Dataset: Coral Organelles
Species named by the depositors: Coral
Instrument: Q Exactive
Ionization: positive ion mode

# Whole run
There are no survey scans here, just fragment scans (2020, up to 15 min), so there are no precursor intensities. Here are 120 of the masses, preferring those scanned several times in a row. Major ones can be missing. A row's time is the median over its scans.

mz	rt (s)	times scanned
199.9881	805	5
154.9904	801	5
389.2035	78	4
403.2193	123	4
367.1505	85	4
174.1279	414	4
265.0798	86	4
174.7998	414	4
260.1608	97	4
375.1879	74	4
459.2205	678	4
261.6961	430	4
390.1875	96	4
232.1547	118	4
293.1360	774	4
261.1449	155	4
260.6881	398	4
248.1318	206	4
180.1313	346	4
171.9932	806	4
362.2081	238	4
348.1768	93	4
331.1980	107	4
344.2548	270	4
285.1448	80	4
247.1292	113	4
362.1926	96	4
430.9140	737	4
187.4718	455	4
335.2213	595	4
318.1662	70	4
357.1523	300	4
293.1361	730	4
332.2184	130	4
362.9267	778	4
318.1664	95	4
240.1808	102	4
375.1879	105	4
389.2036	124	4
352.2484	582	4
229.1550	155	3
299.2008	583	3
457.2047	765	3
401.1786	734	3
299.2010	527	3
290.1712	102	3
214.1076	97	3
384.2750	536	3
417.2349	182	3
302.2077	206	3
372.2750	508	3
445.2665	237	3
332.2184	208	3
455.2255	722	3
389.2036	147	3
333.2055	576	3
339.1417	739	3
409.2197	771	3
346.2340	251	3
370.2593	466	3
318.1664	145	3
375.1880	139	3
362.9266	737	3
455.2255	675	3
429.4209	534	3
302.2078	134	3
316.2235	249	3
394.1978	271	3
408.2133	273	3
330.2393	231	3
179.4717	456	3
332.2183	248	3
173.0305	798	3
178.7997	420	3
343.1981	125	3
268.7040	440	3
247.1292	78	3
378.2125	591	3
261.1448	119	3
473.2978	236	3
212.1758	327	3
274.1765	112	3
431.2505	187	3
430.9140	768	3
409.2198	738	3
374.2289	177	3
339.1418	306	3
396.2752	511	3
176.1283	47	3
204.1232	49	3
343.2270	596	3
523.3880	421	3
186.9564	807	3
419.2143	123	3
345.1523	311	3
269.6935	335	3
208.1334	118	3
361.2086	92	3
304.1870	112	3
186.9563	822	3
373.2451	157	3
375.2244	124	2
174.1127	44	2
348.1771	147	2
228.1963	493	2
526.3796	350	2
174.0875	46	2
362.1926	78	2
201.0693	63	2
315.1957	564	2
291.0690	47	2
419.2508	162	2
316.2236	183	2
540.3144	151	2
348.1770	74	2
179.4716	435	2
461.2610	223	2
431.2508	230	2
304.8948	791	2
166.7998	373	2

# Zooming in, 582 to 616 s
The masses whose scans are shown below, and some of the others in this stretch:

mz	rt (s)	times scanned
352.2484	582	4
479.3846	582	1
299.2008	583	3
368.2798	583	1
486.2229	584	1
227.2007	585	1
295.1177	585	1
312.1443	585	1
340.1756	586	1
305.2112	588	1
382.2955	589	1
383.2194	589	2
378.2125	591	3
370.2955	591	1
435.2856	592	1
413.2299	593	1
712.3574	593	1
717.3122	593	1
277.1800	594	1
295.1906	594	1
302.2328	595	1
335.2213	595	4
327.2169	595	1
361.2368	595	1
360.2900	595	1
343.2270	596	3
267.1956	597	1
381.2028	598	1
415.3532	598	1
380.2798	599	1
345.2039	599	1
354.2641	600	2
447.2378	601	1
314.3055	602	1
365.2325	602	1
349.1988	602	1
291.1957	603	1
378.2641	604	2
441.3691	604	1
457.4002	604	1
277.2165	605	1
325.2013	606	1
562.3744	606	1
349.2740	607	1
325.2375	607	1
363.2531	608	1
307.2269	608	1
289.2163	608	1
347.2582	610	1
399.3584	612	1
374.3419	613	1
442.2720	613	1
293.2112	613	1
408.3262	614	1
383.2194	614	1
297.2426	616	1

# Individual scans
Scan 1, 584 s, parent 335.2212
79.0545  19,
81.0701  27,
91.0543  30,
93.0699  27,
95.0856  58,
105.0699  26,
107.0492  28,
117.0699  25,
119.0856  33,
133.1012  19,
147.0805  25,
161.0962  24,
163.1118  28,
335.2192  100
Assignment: [M+H]+ of C20H30O4. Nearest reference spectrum 7-hydroxy-1,4a-dimethyl-9-oxo-7-propan-2-yl-2,3,4,4b,5,6,10,10a-octahydrophenanthrene-1-carboxylic acid, CC(C)C1(O)C=C2C(=O)CC3C(C)(C(=O)O)CCCC3(C)C2CC1; the fit is partial, so an isomer is as likely. (Lipids and lipid-like molecules > Prenol lipids).
Peak formulas, by exact mass: m/z 79.0545 C6H7+; m/z 81.0701 C6H9+; m/z 91.0543 C7H7+; m/z 93.0699 C7H9+; m/z 95.0856 C7H11+; m/z 105.0699 C8H9+; m/z 107.0492 C7H7O+; m/z 117.0699 C9H9+; m/z 119.0856 C9H11+; m/z 133.1012 C10H13+; m/z 147.0805 C10H11O+; m/z 161.0962 C11H13O+; m/z 335.2192 C20H31O4+ (precursor)

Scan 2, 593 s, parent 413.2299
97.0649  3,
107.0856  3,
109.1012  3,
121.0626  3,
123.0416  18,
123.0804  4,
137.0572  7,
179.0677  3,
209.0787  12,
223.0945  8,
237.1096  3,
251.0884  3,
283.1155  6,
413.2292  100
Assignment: C23H34NaO5+; most likely C23H34O5 as [M+Na]+. No structure assigned.
Peak formulas, by exact mass: m/z 97.0649 C6H9O+; m/z 107.0856 C8H11+; m/z 109.1012 C8H13+; m/z 121.0626 C6H10NaO+; m/z 123.0416 C5H8NaO2+; m/z 123.0804 C8H11O+; m/z 137.0572 C6H10NaO2+; m/z 179.0677 C8H12NaO3+; m/z 209.0787 C9H14NaO4+; m/z 223.0945 C10H16NaO4+; m/z 237.1096 C11H18NaO4+; m/z 251.0884 C11H16NaO5+; m/z 413.2292 C23H34NaO5+ (precursor)

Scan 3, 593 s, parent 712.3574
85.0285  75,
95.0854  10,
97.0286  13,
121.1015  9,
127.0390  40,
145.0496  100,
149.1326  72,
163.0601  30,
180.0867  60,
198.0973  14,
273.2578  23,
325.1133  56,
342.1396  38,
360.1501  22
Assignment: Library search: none. Formula: undetermined. Low-mass fragments fit 163.0601 C6H11O5+, 149.1326 C11H17+, 145.0496 C6H9O4+, 127.0390 C6H7O3+, 121.1015 C9H13+, 97.0286 C5H5O2+, 95.0854 C7H11+, 85.0285 C4H5O2+. Possible markers: 163.0601 (hexose oxonium).

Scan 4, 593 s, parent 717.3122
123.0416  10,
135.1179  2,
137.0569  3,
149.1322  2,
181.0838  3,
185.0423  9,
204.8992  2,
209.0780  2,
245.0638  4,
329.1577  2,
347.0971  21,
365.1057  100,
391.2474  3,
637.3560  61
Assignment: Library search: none. Tentative formulas, best first: C32H54NaO14S+, score 0.16. Losses from the precursor: SO3 to 637.3560.

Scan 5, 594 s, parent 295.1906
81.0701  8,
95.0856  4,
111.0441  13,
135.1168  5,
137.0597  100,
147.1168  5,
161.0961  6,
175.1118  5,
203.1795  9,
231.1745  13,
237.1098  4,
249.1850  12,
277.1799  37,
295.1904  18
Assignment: The ion is C17H27O4+.
Peak formulas, by exact mass: m/z 81.0701 C6H9+; m/z 95.0856 C7H11+; m/z 111.0441 C6H7O2+; m/z 135.1168 C10H15+; m/z 137.0597 C8H9O2+; m/z 147.1168 C11H15+; m/z 161.0961 C11H13O+; m/z 175.1118 C12H15O+; m/z 203.1795 C15H23+ (loss of C2H4O4); m/z 231.1745 C16H23O+ (loss of CH2O2 + H2O); m/z 249.1850 C16H25O2+ (loss of CH2O2); m/z 277.1799 C17H25O3+ (loss of H2O); m/z 295.1904 C17H27O4+ (precursor)

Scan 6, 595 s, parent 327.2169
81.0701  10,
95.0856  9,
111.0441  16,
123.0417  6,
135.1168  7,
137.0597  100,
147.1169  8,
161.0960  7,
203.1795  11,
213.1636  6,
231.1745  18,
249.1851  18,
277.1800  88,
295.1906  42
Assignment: C18H31O5+; most likely C18H30O5 as [M+H]+. No structure assigned.
Structure candidates for C18H30O5 [M+H]+, most likely first: 0.41 11-(2-methoxy-3,4-dimethyl-5-oxofuran-2-yl)undecanoic acid, COC1(CCCCCCCCCCC(=O)O)OC(=O)C(C)=C1C; 0.11 COC(=O)CCCCCCCCCCC1(O)OC(=O)C(C)=C1C; 0.48 not listed
Peak formulas, by exact mass: m/z 81.0701 C6H9+; m/z 95.0856 C7H11+; m/z 111.0441 C6H7O2+; m/z 135.1168 C10H15+; m/z 137.0597 C8H9O2+; m/z 147.1169 C11H15+; m/z 161.0960 C11H13O+; m/z 203.1795 C15H23+; m/z 213.1636 C16H21+; m/z 231.1745 C16H23O+; m/z 249.1851 C16H25O2+ (loss of C2H6O3); m/z 277.1800 C17H25O3+; m/z 295.1906 C17H27O4+ (loss of CH4O)

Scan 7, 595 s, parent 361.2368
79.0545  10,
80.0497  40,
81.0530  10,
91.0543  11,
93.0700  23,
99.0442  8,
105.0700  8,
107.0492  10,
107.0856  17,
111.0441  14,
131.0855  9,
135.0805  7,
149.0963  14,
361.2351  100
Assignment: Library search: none. Formula: undetermined. Low-mass fragments fit 149.0963 C10H13O+, 135.0805 C9H11O+, 131.0855 C10H11+, 111.0441 C6H7O2+, 107.0856 C8H11+, 107.0492 C7H7O+, 105.0700 C8H9+, 99.0442 C5H7O2+, 93.0700 C7H9+, 91.0543 C7H7+, 80.0497 C5H6N+, 79.0545 C6H7+. Possible markers: 91.0543 (benzyl or tropylium).

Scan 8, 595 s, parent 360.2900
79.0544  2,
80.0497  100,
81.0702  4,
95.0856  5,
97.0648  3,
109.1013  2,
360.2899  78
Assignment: C23H38NO2+; most likely C23H38NO2 as [M]+. No structure assigned.
Peak formulas, by exact mass: m/z 80.0497 C5H6N+; m/z 81.0702 C6H9+; m/z 95.0856 C7H11+; m/z 360.2899 C23H38NO2+ (precursor)

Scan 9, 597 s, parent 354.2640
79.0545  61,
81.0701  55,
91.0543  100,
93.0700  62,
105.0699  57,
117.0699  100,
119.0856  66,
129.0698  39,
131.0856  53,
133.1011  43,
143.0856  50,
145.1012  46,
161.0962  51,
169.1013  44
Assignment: C20H36NO4+; most likely C20H32O4 as [M+NH4]+. No structure assigned.
Peak formulas, by exact mass: m/z 79.0545 C6H7+; m/z 81.0701 C6H9+; m/z 91.0543 C7H7+; m/z 93.0700 C7H9+; m/z 105.0699 C8H9+; m/z 117.0699 C9H9+; m/z 119.0856 C9H11+; m/z 129.0698 C10H9+; m/z 131.0856 C10H11+; m/z 133.1011 C10H13+; m/z 143.0856 C11H11+; m/z 145.1012 C11H13+; m/z 161.0962 C11H13O+; m/z 169.1013 C13H13+

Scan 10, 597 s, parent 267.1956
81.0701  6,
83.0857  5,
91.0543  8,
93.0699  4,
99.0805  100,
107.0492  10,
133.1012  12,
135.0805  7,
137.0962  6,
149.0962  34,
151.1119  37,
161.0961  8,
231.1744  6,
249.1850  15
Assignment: The ion is C16H27O3+.
Peak formulas, by exact mass: m/z 81.0701 C6H9+; m/z 83.0857 C6H11+; m/z 91.0543 C7H7+; m/z 93.0699 C7H9+; m/z 99.0805 C6H11O+; m/z 107.0492 C7H7O+; m/z 133.1012 C10H13+; m/z 135.0805 C9H11O+; m/z 137.0962 C9H13O+; m/z 149.0962 C10H13O+; m/z 151.1119 C10H15O+; m/z 231.1744 C16H23O+ (loss of 2 H2O); m/z 249.1850 C16H25O2+ (loss of H2O)

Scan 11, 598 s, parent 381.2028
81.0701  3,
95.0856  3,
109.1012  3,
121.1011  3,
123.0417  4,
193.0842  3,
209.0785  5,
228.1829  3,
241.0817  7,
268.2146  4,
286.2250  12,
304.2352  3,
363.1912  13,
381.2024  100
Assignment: Elutes with scan 9, and together they fit one molecule, C20H32O4, as [M+NH4]+ there and [M+2Na-H]+ here. From this scan alone: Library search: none. Formula: undetermined. Losses from the precursor: H2O to 363.1912. Low-mass fragments fit 121.1011 C9H13+, 109.1012 C8H13+, 95.0856 C7H11+, 81.0701 C6H9+.

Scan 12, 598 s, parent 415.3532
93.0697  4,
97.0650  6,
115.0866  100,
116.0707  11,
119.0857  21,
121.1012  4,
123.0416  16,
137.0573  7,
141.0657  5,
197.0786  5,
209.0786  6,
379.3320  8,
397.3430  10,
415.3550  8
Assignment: C23H47N2O4+; most likely C23H46N2O4 as [M+H]+. No structure assigned. Class: Carboxylic acids and derivatives.
Structure candidates for C23H46N2O4 [M+H]+, most likely first: 0.12 3-hydroxyoctadecanoyl ornithine, CCCCCCCCCCCCCCCC(O)CC(=O)NC(CCCN)C(=O)O; 0.88 not listed
Peak formulas, by exact mass: m/z 97.0650 C6H9O+; m/z 115.0866 C5H11N2O+; m/z 116.0707 C5H10NO2+; m/z 119.0857 C9H11+; m/z 121.1012 C9H13+; m/z 141.0657 C6H9N2O2+; m/z 379.3320 C23H43N2O2+ (loss of 2 H2O); m/z 397.3430 C23H45N2O3+ (loss of H2O); m/z 415.3550 C23H47N2O4+ (precursor)

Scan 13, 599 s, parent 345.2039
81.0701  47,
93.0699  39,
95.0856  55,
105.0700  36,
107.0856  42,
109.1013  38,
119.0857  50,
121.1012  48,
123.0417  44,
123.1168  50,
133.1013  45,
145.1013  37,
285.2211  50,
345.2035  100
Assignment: Ion formula probably C19H30NaO4+. This ion alone may not settle the call.
Peak formulas, by exact mass: m/z 81.0701 C6H9+; m/z 93.0699 C7H9+; m/z 95.0856 C7H11+; m/z 105.0700 C8H9+; m/z 107.0856 C8H11+; m/z 109.1013 C8H13+; m/z 119.0857 C9H11+; m/z 121.1012 C9H13+; m/z 123.0417 C5H8NaO2+; m/z 123.1168 C9H15+; m/z 133.1013 C10H13+; m/z 145.1013 C11H13+; m/z 345.2035 C19H30NaO4+ (precursor)

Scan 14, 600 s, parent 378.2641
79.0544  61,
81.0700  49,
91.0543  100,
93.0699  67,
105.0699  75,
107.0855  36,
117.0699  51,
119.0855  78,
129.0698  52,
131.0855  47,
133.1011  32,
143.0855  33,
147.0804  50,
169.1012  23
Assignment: The ion is C22H36NO4+.
Peak formulas, by exact mass: m/z 79.0544 C6H7+; m/z 81.0700 C6H9+; m/z 91.0543 C7H7+; m/z 93.0699 C7H9+; m/z 105.0699 C8H9+; m/z 107.0855 C8H11+; m/z 117.0699 C9H9+; m/z 119.0855 C9H11+; m/z 129.0698 C10H9+; m/z 131.0855 C10H11+; m/z 133.1011 C10H13+; m/z 143.0855 C11H11+; m/z 147.0804 C10H11O+; m/z 169.1012 C13H13+

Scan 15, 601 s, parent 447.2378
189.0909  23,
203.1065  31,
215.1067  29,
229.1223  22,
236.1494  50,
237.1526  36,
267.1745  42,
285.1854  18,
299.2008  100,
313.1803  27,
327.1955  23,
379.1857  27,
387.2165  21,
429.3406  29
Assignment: Ion formula probably C25H35O7+.
Peak formulas, by exact mass: m/z 189.0909 C12H13O2+; m/z 203.1065 C13H15O2+; m/z 215.1067 C14H15O2+; m/z 229.1223 C15H17O2+; m/z 267.1745 C19H23O+; m/z 285.1854 C19H25O2+; m/z 299.2008 C20H27O2+; m/z 313.1803 C20H25O3+; m/z 327.1955 C21H27O3+; m/z 387.2165 C23H31O5+ (loss of C2H4O2)

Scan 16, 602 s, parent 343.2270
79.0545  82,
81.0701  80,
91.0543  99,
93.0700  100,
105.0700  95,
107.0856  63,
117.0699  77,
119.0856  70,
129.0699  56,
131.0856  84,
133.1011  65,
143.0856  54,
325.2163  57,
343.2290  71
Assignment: The ion is C22H31O3+.
Peak formulas, by exact mass: m/z 79.0545 C6H7+; m/z 81.0701 C6H9+; m/z 91.0543 C7H7+; m/z 93.0700 C7H9+; m/z 105.0700 C8H9+; m/z 107.0856 C8H11+; m/z 117.0699 C9H9+; m/z 119.0856 C9H11+; m/z 129.0699 C10H9+; m/z 131.0856 C10H11+; m/z 133.1011 C10H13+; m/z 143.0856 C11H11+; m/z 325.2163 C22H29O2+ (loss of H2O); m/z 343.2290 C22H31O3+ (precursor)

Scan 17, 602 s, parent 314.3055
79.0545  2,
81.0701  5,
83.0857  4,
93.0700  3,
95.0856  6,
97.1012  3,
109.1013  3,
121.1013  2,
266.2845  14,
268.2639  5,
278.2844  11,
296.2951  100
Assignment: C19H40NO2+; most likely C19H39NO2 as [M+H]+. No structure assigned.
Peak formulas, by exact mass: m/z 81.0701 C6H9+; m/z 83.0857 C6H11+; m/z 95.0856 C7H11+; m/z 266.2845 C18H36N+ (loss of CH4O2); m/z 268.2639 C17H34NO+ (loss of C2H6O); m/z 278.2844 C19H36N+ (loss of 2 H2O); m/z 296.2951 C19H38NO+ (loss of H2O)

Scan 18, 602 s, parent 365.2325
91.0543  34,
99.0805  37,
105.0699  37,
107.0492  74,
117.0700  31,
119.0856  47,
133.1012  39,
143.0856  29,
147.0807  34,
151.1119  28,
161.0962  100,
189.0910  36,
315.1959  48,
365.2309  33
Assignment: Ion formula probably C21H33O5+.
Peak formulas, by exact mass: m/z 91.0543 C7H7+; m/z 99.0805 C6H11O+; m/z 105.0699 C8H9+; m/z 107.0492 C7H7O+; m/z 117.0700 C9H9+; m/z 119.0856 C9H11+; m/z 133.1012 C10H13+; m/z 143.0856 C11H11+; m/z 147.0807 C10H11O+; m/z 151.1119 C10H15O+; m/z 161.0962 C11H13O+; m/z 189.0910 C12H13O2+; m/z 315.1959 C20H27O3+; m/z 365.2309 C21H33O5+ (precursor)

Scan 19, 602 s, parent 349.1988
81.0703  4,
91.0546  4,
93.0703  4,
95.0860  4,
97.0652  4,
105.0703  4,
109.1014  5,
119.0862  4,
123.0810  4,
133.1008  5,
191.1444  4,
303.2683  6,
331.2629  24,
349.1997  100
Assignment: Ion formula probably C18H30NaO5+. This ion alone may not settle the call.
Peak formulas, by exact mass: m/z 81.0703 C6H9+; m/z 91.0546 C7H7+; m/z 93.0703 C7H9+; m/z 95.0860 C7H11+; m/z 97.0652 C6H9O+; m/z 105.0703 C8H9+; m/z 109.1014 C8H13+; m/z 119.0862 C9H11+; m/z 123.0810 C8H11O+; m/z 133.1008 C10H13+; m/z 349.1997 C18H30NaO5+ (precursor)

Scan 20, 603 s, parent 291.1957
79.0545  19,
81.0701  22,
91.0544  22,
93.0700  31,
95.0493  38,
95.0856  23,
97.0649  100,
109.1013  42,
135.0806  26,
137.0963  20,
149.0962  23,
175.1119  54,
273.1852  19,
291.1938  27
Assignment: The ion is C18H27O3+.
Peak formulas, by exact mass: m/z 79.0545 C6H7+; m/z 81.0701 C6H9+; m/z 91.0544 C7H7+; m/z 93.0700 C7H9+; m/z 95.0493 C6H7O+; m/z 95.0856 C7H11+; m/z 97.0649 C6H9O+; m/z 109.1013 C8H13+; m/z 135.0806 C9H11O+; m/z 137.0963 C9H13O+; m/z 149.0962 C10H13O+; m/z 175.1119 C12H15O+; m/z 273.1852 C18H25O2+ (loss of H2O); m/z 291.1938 C18H27O3+ (precursor)

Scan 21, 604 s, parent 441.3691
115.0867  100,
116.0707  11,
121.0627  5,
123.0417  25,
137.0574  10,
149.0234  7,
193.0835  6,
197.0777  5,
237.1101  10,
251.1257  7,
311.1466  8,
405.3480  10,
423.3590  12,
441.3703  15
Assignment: C25H49N2O4+; most likely C25H48N2O4 as [M+H]+. No structure assigned. Class: Carboxylic acids and derivatives.
Peak formulas, by exact mass: m/z 115.0867 C5H11N2O+; m/z 116.0707 C5H10NO2+; m/z 149.0234 C8H5O3+; m/z 405.3480 C25H45N2O2+ (loss of 2 H2O); m/z 423.3590 C25H47N2O3+ (loss of H2O); m/z 441.3703 C25H49N2O4+ (precursor)

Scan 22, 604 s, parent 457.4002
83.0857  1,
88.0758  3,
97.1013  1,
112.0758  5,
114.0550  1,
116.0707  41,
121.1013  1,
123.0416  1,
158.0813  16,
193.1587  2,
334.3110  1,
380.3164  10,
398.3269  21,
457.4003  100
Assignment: The ion is C26H53N2O4+.
Peak formulas, by exact mass: m/z 88.0758 C4H10NO+; m/z 112.0758 C6H10NO+; m/z 116.0707 C5H10NO2+; m/z 158.0813 C7H12NO3+; m/z 193.1587 C13H21O+; m/z 380.3164 C23H42NO3+; m/z 398.3269 C23H44NO4+ (loss of C3H9N); m/z 457.4003 C26H53N2O4+ (precursor)

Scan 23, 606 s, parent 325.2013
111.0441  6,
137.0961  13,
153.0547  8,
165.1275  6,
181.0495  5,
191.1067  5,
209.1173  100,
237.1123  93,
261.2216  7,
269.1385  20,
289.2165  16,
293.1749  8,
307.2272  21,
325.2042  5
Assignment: Ion formula probably C18H29O5+.
Peak formulas, by exact mass: m/z 111.0441 C6H7O2+; m/z 137.0961 C9H13O+; m/z 153.0547 C8H9O3+; m/z 165.1275 C11H17O+; m/z 181.0495 C9H9O4+; m/z 191.1067 C12H15O2+; m/z 209.1173 C12H17O3+; m/z 237.1123 C13H17O4+ (loss of C5H12O); m/z 269.1385 C14H21O5+ (loss of C4H8); m/z 293.1749 C17H25O4+ (loss of CH4O); m/z 325.2042 C18H29O5+ (precursor)

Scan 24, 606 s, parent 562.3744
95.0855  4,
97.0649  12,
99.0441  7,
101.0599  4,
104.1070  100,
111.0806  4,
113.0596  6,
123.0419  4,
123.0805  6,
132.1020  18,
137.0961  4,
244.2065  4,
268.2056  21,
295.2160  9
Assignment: Tentatively LDGCC 22:6, CCC=CCC=CCC=CCC=CCC=CCC=CCCC(=O)OCC(O)COC(OCC[N+](C)(C)C)C(=O)[O-] or a related isomer (C32H51NO7, [M+H]+).
Structure candidates for C32H51NO7 [M+H]+, most likely first: 0.47 LDGCC 22:6, CCC=CCC=CCC=CCC=CCC=CCC=CCCC(=O)OCC(O)COC(OCC[N+](C)(C)C)C(=O)[O-]; 0.53 not listed
Peak formulas, by exact mass: m/z 95.0855 C7H11+; m/z 97.0649 C6H9O+; m/z 99.0441 C5H7O2+; m/z 104.1070 C5H14NO+; m/z 113.0596 C6H9O2+; m/z 123.0805 C8H11O+; m/z 132.1020 C6H14NO2+; m/z 268.2056 C19H26N+

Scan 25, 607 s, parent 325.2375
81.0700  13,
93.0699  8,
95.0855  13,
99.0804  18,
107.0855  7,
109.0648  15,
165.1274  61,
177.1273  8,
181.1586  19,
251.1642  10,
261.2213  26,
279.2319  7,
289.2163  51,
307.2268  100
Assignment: Level 3: related to FA 18:2;O, with +CO (+27.9949 Da). So [M+H]+ of C19H32O4. Treat the relationship as a lead only.
Peak formulas, by exact mass: m/z 81.0700 C6H9+; m/z 93.0699 C7H9+; m/z 95.0855 C7H11+; m/z 99.0804 C6H11O+; m/z 107.0855 C8H11+; m/z 109.0648 C7H9O+; m/z 165.1274 C11H17O+; m/z 177.1273 C12H17O+; m/z 181.1586 C12H21O+; m/z 251.1642 C15H23O3+ (loss of C4H10O); m/z 261.2213 C18H29O+ (loss of CH2O2 + H2O); m/z 279.2319 C18H31O2+ (loss of CH2O2); m/z 289.2163 C19H29O2+ (loss of 2 H2O); m/z 307.2268 C19H31O3+ (loss of H2O)

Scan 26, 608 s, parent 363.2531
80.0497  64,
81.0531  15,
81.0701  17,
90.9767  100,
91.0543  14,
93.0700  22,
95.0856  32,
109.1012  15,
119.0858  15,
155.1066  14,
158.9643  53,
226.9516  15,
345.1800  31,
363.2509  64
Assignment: Ion formula probably C22H35O4+.

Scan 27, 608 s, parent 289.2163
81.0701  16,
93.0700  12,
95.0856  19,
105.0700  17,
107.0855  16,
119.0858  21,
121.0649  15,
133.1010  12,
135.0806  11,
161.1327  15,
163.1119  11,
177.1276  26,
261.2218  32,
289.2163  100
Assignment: Elutes with scan 25, and the two masses fit one molecule, C19H32O4, as [M+H]+ there and [M+H-2H2O]+ here. That would make the ion C19H29O2+.
Peak formulas, by exact mass: m/z 81.0701 C6H9+; m/z 93.0700 C7H9+; m/z 95.0856 C7H11+; m/z 105.0700 C8H9+; m/z 107.0855 C8H11+; m/z 119.0858 C9H11+; m/z 121.0649 C8H9O+; m/z 133.1010 C10H13+; m/z 135.0806 C9H11O+; m/z 161.1327 C12H17+; m/z 163.1119 C11H15O+; m/z 177.1276 C12H17O+; m/z 261.2218 C18H29O+ (loss of CO); m/z 289.2163 C19H29O2+ (precursor)

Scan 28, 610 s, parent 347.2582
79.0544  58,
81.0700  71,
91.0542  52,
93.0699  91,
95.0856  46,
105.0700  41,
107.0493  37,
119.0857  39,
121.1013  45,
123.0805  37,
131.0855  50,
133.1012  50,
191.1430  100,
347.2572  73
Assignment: The ion is C22H35O3+.
Peak formulas, by exact mass: m/z 79.0544 C6H7+; m/z 81.0700 C6H9+; m/z 91.0542 C7H7+; m/z 93.0699 C7H9+; m/z 95.0856 C7H11+; m/z 105.0700 C8H9+; m/z 107.0493 C7H7O+; m/z 119.0857 C9H11+; m/z 121.1013 C9H13+; m/z 123.0805 C8H11O+; m/z 131.0855 C10H11+; m/z 133.1012 C10H13+; m/z 191.1430 C13H19O+; m/z 347.2572 C22H35O3+ (precursor)

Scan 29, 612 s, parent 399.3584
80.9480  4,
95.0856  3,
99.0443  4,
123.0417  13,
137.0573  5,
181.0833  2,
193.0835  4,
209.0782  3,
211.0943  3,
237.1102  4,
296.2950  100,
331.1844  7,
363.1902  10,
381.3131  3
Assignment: C23H47N2O3+; most likely C23H46N2O3 as [M+H]+. No structure assigned.
Structure candidates for C23H46N2O3 [M+H]+, most likely first: 0.50 pendecamaine, CCCCCCCCCCCCCCCC(=O)NCCC[N+](C)(C)CC(=O)[O-]; 0.50 not listed
Peak formulas, by exact mass: m/z 99.0443 C5H7O2+; m/z 296.2950 C19H38NO+

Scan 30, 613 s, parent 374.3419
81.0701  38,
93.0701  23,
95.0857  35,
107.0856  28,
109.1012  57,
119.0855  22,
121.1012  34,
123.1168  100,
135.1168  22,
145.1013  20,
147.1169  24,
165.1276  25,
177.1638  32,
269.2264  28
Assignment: The ion is C25H44NO+.
Peak formulas, by exact mass: m/z 81.0701 C6H9+; m/z 93.0701 C7H9+; m/z 95.0857 C7H11+; m/z 107.0856 C8H11+; m/z 109.1012 C8H13+; m/z 119.0855 C9H11+; m/z 121.1012 C9H13+; m/z 123.1168 C9H15+; m/z 135.1168 C10H15+; m/z 145.1013 C11H13+; m/z 147.1169 C11H15+; m/z 165.1276 C11H17O+; m/z 177.1638 C13H21+

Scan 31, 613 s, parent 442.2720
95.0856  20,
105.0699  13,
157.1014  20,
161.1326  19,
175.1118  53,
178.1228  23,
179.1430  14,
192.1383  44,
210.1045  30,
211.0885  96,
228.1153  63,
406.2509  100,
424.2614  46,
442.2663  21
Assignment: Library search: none. Tentative formulas, best first: C23H41NO5P+, score 0.78; C24H41ClNO4+, score 0.15. The first would be C23H40NO5P as [M+H]+. If C23H41NO5P+: peaks explained: 424.2614 C23H39NO4P+, 406.2509 C23H37NO3P+, 192.1383 C12H18NO+, 179.1430 C12H19O+, 178.1228 C11H16NO+, 175.1118 C12H15O+, 161.1326 C12H17+, 157.1014 C12H13+, 105.0699 C8H9+, 95.0856 C7H11+. Losses from the precursor: H2O to 424.2614, 2 H2O to 406.2509.

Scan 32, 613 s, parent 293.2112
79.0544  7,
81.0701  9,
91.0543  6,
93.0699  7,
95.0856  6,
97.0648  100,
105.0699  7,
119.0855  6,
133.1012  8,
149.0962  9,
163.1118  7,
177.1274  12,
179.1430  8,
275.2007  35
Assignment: The ion is C18H29O3+.
Peak formulas, by exact mass: m/z 79.0544 C6H7+; m/z 81.0701 C6H9+; m/z 91.0543 C7H7+; m/z 93.0699 C7H9+; m/z 95.0856 C7H11+; m/z 97.0648 C6H9O+; m/z 105.0699 C8H9+; m/z 119.0855 C9H11+; m/z 133.1012 C10H13+; m/z 149.0962 C10H13O+; m/z 163.1118 C11H15O+; m/z 177.1274 C12H17O+; m/z 179.1430 C12H19O+; m/z 275.2007 C18H27O2+ (loss of H2O)

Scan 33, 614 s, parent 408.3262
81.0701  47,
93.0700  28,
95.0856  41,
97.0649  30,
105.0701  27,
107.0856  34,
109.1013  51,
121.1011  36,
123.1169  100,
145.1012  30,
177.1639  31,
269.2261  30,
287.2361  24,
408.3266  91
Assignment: The ion is C28H42NO+. Class: Prenol lipids.
Peak formulas, by exact mass: m/z 81.0701 C6H9+; m/z 93.0700 C7H9+; m/z 95.0856 C7H11+; m/z 97.0649 C6H9O+; m/z 105.0701 C8H9+; m/z 107.0856 C8H11+; m/z 109.1013 C8H13+; m/z 121.1011 C9H13+; m/z 123.1169 C9H15+; m/z 145.1012 C11H13+; m/z 177.1639 C13H21+; m/z 269.2261 C20H29+; m/z 408.3266 C28H42NO+ (precursor)

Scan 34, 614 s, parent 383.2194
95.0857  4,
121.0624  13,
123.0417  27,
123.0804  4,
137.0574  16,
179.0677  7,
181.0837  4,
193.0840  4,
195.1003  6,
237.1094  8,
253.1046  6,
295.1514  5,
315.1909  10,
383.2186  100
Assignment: C22H32NaO4+; most likely C22H32O4 as [M+Na]+. No structure assigned.
Peak formulas, by exact mass: m/z 95.0857 C7H11+; m/z 121.0624 C6H10NaO+; m/z 123.0417 C5H8NaO2+; m/z 123.0804 C8H11O+; m/z 137.0574 C6H10NaO2+; m/z 179.0677 C8H12NaO3+; m/z 181.0837 C8H14NaO3+; m/z 193.0840 C9H14NaO3+; m/z 195.1003 C9H16NaO3+; m/z 237.1094 C11H18NaO4+; m/z 383.2186 C22H32NaO4+ (precursor)

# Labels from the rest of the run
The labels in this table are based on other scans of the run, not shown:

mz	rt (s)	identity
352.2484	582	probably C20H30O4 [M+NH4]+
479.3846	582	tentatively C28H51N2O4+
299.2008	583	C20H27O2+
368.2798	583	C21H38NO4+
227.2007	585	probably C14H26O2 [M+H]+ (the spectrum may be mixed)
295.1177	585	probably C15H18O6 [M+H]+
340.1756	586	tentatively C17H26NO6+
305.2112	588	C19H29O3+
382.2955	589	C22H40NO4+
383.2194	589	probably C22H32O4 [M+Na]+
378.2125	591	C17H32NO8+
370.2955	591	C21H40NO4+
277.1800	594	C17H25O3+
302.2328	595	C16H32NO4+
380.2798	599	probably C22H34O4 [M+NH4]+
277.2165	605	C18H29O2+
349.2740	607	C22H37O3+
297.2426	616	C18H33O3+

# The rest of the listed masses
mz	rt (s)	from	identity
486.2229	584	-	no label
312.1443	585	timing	probably [M+NH4]+ of the molecule that gives 295.1177 (C15H18O6)
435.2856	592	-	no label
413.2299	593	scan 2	probably C23H34O5 [M+Na]+
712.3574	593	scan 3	no label
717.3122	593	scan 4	no label
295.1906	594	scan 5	C17H27O4+
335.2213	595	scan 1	tentatively 7-hydroxy-1,4a-dimethyl-9-oxo-7-propan-2-yl-2,3,4,4b,5,6,10,10a-octahydrophenanthrene-1-carboxylic acid or an isomer, C20H30O4 [M+H]+
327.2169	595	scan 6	probably C18H30O5 [M+H]+
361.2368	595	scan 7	no label
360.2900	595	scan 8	probably C23H38NO2 [M]+
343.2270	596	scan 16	C22H31O3+
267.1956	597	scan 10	C16H27O3+
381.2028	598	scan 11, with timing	probably [M+2Na-H]+ of the molecule that gives 354.2641 (C20H32O4)
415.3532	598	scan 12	probably C23H46N2O4 [M+H]+
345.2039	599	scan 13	tentatively C19H30NaO4+
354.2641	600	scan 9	probably C20H32O4 [M+NH4]+
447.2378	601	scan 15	tentatively C25H35O7+
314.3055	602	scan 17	probably C19H39NO2 [M+H]+
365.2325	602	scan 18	tentatively C21H33O5+
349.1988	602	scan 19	tentatively C18H30NaO5+
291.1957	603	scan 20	C18H27O3+
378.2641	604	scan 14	C22H36NO4+
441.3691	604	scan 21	probably C25H48N2O4 [M+H]+
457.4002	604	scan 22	C26H53N2O4+
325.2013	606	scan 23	tentatively C18H29O5+
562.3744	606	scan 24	tentatively LDGCC 22:6 or an isomer, C32H51NO7 [M+H]+
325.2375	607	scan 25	probably C19H32O4 [M+H]+
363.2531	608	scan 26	tentatively C22H35O4+
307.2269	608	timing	probably [M+H-H2O]+ of the molecule that gives 325.2375 (C19H32O4)
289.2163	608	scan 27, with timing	probably [M+H-2H2O]+ of the molecule that gives 325.2375 (C19H32O4)
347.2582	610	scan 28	C22H35O3+
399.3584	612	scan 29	probably C23H46N2O3 [M+H]+
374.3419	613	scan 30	C25H44NO+
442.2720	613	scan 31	no label
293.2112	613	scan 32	C18H29O3+
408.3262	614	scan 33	C28H42NO+
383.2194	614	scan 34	probably C22H32O4 [M+Na]+

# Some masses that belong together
- At 585 s, 2 masses probably come from one molecule, C15H18O6: 295.1177 [M+H]+ and 312.1443 [M+NH4]+.
- At 600 s, 2 masses probably come from one molecule, C20H32O4: 354.2641 [M+NH4]+ and 381.2028 [M+2Na-H]+.
- At 607 s, 3 masses probably come from one molecule, C19H32O4: 325.2375 [M+H]+, 307.2269 [M+H-H2O]+ and 289.2163 [M+H-2H2O]+.